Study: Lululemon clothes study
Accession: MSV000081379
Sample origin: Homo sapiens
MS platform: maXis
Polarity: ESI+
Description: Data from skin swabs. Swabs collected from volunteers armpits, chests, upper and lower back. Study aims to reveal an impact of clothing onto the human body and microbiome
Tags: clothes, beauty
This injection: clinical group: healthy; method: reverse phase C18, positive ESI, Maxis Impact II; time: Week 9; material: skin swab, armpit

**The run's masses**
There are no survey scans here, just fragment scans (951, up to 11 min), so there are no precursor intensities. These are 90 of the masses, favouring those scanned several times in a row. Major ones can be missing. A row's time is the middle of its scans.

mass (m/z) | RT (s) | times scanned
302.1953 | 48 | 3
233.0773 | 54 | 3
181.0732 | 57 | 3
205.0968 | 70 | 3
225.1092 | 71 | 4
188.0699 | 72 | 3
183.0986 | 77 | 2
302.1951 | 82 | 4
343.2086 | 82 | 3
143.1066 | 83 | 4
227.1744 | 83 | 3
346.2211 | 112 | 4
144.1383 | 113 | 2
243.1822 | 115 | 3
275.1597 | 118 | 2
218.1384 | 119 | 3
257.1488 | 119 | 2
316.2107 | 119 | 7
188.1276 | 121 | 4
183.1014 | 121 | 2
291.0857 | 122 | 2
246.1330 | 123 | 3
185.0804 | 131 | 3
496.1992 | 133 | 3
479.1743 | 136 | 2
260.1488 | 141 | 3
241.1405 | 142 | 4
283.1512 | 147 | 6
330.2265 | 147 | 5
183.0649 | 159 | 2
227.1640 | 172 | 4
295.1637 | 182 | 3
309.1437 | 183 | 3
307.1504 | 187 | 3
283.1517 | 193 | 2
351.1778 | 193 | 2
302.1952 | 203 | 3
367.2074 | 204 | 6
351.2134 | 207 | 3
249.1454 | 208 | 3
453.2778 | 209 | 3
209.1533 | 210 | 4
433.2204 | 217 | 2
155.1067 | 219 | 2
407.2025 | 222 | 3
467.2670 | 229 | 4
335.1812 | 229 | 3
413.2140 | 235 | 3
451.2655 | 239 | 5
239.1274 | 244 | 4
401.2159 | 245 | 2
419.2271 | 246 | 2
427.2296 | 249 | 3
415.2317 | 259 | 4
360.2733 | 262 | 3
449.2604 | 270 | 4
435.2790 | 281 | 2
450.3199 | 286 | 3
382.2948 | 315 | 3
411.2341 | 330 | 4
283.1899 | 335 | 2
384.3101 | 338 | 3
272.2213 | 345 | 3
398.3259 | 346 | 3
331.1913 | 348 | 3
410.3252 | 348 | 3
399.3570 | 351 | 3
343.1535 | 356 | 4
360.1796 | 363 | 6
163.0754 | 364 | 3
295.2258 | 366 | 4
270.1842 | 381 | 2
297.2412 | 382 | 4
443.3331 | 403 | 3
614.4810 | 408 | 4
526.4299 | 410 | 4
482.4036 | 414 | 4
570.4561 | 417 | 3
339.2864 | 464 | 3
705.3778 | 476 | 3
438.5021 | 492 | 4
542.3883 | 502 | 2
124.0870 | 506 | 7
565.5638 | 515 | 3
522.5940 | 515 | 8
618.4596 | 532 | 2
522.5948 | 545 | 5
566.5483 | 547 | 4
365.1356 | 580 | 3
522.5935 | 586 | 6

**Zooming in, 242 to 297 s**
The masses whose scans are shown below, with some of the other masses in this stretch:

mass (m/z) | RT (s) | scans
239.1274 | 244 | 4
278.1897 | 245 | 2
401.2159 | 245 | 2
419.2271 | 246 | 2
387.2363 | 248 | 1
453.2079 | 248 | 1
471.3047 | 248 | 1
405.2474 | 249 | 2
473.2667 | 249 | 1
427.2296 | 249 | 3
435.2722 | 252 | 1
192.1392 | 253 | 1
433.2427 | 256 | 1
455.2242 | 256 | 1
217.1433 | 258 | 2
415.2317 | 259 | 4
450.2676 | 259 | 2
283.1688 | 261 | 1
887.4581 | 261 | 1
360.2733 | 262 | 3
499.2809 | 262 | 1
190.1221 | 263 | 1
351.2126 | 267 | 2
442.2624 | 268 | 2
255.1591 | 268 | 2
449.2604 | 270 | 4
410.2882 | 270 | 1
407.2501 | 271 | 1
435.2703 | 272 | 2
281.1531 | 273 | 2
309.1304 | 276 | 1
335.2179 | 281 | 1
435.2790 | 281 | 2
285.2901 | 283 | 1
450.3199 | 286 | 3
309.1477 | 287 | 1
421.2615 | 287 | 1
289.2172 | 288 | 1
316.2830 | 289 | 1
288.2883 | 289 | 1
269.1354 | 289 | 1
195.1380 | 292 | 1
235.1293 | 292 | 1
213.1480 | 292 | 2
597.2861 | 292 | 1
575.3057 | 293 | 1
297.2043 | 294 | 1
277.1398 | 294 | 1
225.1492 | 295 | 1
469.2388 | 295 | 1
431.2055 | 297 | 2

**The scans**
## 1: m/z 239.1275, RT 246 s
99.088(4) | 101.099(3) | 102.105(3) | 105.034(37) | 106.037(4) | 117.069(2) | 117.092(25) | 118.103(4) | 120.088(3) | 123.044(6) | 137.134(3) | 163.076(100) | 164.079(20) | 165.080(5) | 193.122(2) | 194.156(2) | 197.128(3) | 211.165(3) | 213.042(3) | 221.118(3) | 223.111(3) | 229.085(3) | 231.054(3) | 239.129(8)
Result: Ion C13H19O4+, likely [M+H]+ of C13H18O4; structure open. Confidence 0.96. Likely class: Benzene and substituted derivatives.
Peaks: 105.034 = C7H5O+; 117.092 = C6H13O2+; 123.044 = C7H7O2+; 163.076 = C10H11O2+ (loss of C3H8O2); 239.129 = C13H19O4+ (precursor)

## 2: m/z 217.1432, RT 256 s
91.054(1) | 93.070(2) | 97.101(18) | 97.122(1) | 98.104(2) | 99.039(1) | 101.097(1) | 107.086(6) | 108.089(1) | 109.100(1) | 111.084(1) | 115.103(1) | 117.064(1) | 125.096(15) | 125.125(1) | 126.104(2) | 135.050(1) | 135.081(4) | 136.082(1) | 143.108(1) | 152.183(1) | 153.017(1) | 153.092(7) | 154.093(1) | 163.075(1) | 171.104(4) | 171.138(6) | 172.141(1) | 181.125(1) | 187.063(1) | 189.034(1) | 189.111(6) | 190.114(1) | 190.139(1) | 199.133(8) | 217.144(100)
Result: Composition C11H21O4+; not identified further. Confidence 1.00.
Peaks: 91.054 = C7H7+; 93.070 = C7H9+; 97.101 = C7H13+; 101.097 = C6H13O+; 107.086 = C8H11+; 109.100 = C8H13+; 125.096 = C8H13O+ (loss of C3H8O3); 135.081 = C9H11O+; 143.108 = C8H15O2+ (loss of C3H6O2); 153.092 = C9H13O2+; 171.104 = C9H15O3+ (loss of C2H6O); 171.138 = C10H19O2+ (loss of CH2O2); 189.111 = C9H17O4+ (loss of C2H4); 199.133 = C11H19O3+ (loss of H2O); 217.144 = C11H21O4+ (precursor)

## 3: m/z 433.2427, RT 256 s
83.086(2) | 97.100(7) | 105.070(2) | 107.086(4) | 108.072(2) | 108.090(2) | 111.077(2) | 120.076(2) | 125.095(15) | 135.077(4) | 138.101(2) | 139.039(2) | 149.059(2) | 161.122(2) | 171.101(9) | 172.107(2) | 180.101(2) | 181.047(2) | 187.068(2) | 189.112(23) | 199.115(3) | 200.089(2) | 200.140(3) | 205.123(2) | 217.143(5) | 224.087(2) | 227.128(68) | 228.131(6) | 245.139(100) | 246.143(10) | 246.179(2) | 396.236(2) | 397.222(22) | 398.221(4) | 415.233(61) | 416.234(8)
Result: Ion formula probably C21H37O9+.
Peaks: 97.100 = C7H13+; 125.095 = C8H13O+; 171.101 = C9H15O3+; 189.112 = C9H17O4+; 217.143 = C11H21O4+; 227.128 = C12H19O4+; 245.139 = C12H21O5+; 397.222 = C21H33O7+ (loss of 2 H2O); 415.233 = C21H35O8+ (loss of H2O)

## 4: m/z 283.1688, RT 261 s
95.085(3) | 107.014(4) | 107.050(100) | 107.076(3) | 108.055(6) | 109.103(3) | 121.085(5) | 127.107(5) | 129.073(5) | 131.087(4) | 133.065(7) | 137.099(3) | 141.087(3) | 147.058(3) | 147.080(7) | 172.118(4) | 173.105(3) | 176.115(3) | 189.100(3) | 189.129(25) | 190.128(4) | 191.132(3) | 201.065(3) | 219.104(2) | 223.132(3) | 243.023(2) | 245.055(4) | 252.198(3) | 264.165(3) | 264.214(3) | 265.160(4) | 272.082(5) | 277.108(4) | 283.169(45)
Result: Composition C19H23O2+; not identified further. Confidence 1.00.
Peaks: 107.050 = C7H7O+; 131.087 = C10H11+; 133.065 = C9H9O+; 147.080 = C10H11O+; 189.129 = C13H17O+ (loss of C6H6O); 265.160 = C19H21O+ (loss of H2O); 283.169 = C19H23O2+ (precursor)
Ranked candidates for C19H24O3 [M+H-H2O]+: Centrolobol, Oc1ccc(CCCCC(O)CCc2ccc(O)cc2)cc1, p=0.10; not listed, p=0.90

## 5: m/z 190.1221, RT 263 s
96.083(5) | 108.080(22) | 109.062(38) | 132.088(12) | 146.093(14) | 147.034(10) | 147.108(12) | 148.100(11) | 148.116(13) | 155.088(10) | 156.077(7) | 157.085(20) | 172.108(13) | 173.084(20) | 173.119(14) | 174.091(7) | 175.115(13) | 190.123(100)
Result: Ion formula probably C12H16NO+. The call may need more than this one scan.

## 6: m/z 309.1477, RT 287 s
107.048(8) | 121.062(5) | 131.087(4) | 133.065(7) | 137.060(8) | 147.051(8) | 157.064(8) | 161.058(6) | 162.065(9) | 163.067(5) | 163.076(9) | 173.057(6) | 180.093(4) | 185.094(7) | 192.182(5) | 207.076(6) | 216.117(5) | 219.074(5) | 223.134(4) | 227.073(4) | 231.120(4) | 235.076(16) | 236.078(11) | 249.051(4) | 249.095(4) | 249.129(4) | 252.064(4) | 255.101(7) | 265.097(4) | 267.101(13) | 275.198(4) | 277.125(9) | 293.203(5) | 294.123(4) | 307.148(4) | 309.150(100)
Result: Ion formula probably C20H21O3+.

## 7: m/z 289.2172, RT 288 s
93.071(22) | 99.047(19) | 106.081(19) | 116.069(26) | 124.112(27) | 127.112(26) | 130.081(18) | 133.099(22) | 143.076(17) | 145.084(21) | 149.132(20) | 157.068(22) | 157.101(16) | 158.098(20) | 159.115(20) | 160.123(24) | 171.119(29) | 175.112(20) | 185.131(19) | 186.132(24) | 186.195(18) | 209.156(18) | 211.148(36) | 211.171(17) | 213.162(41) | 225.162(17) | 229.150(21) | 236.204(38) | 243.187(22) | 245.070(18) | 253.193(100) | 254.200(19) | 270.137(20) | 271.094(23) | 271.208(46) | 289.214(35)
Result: Ion formula probably C19H29O2+. Confidence 0.85.
Peaks: 93.071 = C7H9+; 127.112 = C8H15O+; 149.132 = C11H17+; 157.101 = C12H13+; 159.115 = C12H15+; 171.119 = C13H15+; 175.112 = C12H15O+; 185.131 = C14H17+; 209.156 = C13H21O2+ (loss of C6H8); 211.148 = C16H19+; 211.171 = C13H23O2+ (loss of C6H6); 213.162 = C16H21+ (loss of C3H8O2); 225.162 = C17H21+; 253.193 = C19H25+ (loss of 2 H2O); 271.208 = C19H27O+ (loss of H2O); 289.214 = C19H29O2+ (precursor)
Ranked candidates for C19H28O2 [M+H]+: Dehydroepiandrosterone, CC12CCC3C(CC=C4CC(O)CCC43C)C1CCC2=O, p=0.09; C=C1CCC2C(CC=C3CC(O)CCC32C)C1CCC=O, p=0.06; 3beta-Hydroxy-5-androsten-16-one, CC12CCC3C(CC=C4CC(O)CCC43C)C1CC(=O)C2, p=0.05; CC12CCC3C(C=CC45CC(O)CCC34C5)C1CCC2O, p=0.05; not listed, p=0.75

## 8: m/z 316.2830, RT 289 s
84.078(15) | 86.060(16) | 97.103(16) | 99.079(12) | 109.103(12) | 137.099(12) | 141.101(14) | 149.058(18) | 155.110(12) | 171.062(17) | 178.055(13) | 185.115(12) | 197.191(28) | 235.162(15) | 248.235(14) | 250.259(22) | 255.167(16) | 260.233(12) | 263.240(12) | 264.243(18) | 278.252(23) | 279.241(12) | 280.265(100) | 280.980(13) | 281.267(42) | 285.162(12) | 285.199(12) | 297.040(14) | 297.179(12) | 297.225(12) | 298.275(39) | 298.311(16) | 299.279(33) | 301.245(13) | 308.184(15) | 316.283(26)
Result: Ion formula probably C18H38NO3+. Some main peaks are unassigned, so the spectrum may be mixed.

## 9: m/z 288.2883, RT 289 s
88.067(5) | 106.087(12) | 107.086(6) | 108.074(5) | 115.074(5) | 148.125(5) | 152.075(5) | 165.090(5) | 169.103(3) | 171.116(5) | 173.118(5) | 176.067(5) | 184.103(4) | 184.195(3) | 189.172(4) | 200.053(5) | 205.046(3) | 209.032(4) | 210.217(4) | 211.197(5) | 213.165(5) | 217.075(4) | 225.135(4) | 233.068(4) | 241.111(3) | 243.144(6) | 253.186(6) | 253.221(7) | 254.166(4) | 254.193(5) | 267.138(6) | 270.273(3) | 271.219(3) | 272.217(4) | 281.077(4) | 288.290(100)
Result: Ion formula probably C17H38NO2+. This scan alone may not settle the call.

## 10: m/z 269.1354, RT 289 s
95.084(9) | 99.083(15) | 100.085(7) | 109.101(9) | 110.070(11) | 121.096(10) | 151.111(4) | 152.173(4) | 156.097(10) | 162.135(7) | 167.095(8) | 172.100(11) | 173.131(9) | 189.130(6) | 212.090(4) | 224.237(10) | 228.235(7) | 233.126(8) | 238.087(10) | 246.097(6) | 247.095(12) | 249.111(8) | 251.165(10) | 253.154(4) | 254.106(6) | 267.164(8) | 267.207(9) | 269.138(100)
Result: Composition C12H22NaO5+; not identified further. Another ion of the same compound would help confirm this.

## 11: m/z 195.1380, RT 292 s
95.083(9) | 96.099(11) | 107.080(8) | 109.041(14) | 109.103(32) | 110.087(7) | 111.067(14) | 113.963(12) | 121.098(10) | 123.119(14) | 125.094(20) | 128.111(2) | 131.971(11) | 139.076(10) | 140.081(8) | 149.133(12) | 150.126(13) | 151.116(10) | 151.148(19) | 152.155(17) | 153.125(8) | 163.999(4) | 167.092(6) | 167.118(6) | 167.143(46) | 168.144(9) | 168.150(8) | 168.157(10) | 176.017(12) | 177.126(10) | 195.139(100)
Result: Composition C12H19O2+; not identified further.

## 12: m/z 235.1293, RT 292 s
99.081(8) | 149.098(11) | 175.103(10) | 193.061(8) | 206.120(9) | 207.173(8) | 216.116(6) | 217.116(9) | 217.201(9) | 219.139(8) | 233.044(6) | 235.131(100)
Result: Composition C12H20NaO3+; not identified further. Another ion of the same compound would help confirm this.

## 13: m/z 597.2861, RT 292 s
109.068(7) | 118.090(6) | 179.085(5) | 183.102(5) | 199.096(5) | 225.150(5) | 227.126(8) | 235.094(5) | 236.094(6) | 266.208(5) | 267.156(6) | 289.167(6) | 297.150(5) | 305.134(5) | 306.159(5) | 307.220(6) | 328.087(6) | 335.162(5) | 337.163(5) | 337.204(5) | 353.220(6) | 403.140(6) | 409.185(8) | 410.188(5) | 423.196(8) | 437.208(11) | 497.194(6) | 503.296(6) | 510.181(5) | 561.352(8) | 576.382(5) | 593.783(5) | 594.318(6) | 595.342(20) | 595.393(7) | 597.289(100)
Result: Composition C28H46NaO12+; not identified further. Another ion of the same compound would help confirm this.

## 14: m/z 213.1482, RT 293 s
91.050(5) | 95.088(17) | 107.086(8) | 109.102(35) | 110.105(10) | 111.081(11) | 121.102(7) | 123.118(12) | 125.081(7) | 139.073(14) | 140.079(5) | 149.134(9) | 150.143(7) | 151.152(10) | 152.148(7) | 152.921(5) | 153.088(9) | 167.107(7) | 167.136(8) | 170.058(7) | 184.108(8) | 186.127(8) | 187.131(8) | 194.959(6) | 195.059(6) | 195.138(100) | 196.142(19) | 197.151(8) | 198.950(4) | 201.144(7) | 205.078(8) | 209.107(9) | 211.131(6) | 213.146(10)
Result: Ion formula probably C12H21O3+. Confidence 0.86.
Peaks: 107.086 = C8H11+; 109.102 = C8H13+; 111.081 = C7H11O+; 121.102 = C9H13+ (loss of C3H8O3); 123.118 = C9H15+ (loss of C3H6O3); 149.134 = C11H17+ (loss of CH2O2 + H2O); 167.107 = C10H15O2+ (loss of C2H6O); 195.138 = C12H19O2+ (loss of H2O)

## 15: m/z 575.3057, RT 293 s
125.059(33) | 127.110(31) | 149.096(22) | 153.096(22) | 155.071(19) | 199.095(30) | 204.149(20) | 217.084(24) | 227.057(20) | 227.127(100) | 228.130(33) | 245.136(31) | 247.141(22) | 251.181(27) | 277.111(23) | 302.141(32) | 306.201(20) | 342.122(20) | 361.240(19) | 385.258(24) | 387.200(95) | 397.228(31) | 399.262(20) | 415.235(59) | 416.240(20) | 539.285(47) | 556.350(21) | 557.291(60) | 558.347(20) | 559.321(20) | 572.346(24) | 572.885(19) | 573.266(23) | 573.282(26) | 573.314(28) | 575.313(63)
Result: Ion formula probably C28H47O12+.
Peaks: 125.059 = C7H9O2+; 149.096 = C10H13O+; 155.071 = C8H11O3+; 199.095 = C10H15O4+; 217.084 = C13H13O3+; 227.057 = C10H11O6+; 227.127 = C12H19O4+; 245.136 = C12H21O5+; 251.181 = C19H23+; 361.240 = C22H33O4+; 385.258 = C21H37O6+; 387.200 = C19H31O8+; 399.262 = C18H39O9+; 415.235 = C21H35O8+; 539.285 = C28H43O10+ (loss of 2 H2O); 557.291 = C28H45O11+ (loss of H2O); 575.313 = C28H47O12+ (precursor)

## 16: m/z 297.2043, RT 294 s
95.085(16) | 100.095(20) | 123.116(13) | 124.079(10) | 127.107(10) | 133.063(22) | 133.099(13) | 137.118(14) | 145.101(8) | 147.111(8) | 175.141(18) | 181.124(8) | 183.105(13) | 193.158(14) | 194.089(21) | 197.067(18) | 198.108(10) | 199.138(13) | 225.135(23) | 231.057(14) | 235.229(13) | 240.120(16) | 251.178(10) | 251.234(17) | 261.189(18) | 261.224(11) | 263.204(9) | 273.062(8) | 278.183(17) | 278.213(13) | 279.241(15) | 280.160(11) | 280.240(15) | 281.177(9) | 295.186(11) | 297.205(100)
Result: Ion formula probably C15H30NaO4+. Another ion of the same compound would help confirm this. Some main peaks are unassigned, so the spectrum may be mixed.

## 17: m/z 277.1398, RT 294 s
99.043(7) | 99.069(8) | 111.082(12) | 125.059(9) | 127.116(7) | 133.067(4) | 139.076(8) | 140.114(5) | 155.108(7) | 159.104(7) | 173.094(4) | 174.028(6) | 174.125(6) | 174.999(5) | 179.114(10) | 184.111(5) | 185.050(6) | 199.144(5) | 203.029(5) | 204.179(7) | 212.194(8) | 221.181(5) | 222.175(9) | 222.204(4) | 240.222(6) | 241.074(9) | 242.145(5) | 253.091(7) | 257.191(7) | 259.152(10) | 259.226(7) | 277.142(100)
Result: Composition C14H22NaO4+; not identified further. Another ion of the same compound would help confirm this.

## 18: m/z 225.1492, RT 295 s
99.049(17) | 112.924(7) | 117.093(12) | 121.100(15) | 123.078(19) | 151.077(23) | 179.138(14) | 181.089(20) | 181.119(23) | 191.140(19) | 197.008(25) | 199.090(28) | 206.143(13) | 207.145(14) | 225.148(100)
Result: Ion formula probably C13H21O3+. This scan alone may not settle the call. Some main peaks are unassigned, so the spectrum may be mixed.

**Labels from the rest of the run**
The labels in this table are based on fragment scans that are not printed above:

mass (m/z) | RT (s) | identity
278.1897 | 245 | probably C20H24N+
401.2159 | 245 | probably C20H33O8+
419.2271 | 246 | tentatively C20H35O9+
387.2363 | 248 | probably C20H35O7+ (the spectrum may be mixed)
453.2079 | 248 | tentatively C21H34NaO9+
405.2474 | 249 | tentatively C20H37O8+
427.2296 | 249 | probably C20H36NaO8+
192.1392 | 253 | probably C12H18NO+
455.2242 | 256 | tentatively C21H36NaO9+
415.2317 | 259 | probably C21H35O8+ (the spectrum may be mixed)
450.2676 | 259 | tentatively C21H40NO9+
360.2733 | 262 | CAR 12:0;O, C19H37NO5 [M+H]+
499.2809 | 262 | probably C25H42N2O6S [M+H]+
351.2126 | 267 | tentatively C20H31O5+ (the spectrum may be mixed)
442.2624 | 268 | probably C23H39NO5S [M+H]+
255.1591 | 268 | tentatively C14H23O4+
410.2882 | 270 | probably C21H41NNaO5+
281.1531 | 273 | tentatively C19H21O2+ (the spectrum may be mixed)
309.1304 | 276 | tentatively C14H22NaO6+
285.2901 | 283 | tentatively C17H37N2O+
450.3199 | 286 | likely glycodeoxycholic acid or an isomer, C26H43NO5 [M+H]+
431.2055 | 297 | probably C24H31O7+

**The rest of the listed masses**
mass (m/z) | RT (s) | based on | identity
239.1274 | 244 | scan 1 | probably C13H18O4 [M+H]+
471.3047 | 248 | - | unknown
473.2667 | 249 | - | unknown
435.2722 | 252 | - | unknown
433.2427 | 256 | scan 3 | tentatively C21H37O9+
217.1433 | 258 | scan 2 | C11H21O4+
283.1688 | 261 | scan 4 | C19H23O2+
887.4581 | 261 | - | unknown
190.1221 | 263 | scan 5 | tentatively C12H16NO+
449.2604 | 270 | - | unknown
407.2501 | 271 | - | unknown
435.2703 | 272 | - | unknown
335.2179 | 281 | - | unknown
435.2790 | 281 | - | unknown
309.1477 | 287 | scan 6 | tentatively C20H21O3+
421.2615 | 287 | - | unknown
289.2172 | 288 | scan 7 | tentatively C19H29O2+
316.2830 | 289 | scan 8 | tentatively C18H38NO3+ (the spectrum may be mixed)
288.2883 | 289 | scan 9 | tentatively C17H38NO2+
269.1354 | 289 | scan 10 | probably C12H22NaO5+
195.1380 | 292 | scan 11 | probably C12H19O2+
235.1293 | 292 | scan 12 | probably C12H20NaO3+
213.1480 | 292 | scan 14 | tentatively C12H21O3+
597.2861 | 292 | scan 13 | probably C28H46NaO12+
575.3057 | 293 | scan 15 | tentatively C28H47O12+
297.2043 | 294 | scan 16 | tentatively C15H30NaO4+ (the spectrum may be mixed)
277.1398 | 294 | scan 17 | probably C14H22NaO4+
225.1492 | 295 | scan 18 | tentatively C13H21O3+ (the spectrum may be mixed)
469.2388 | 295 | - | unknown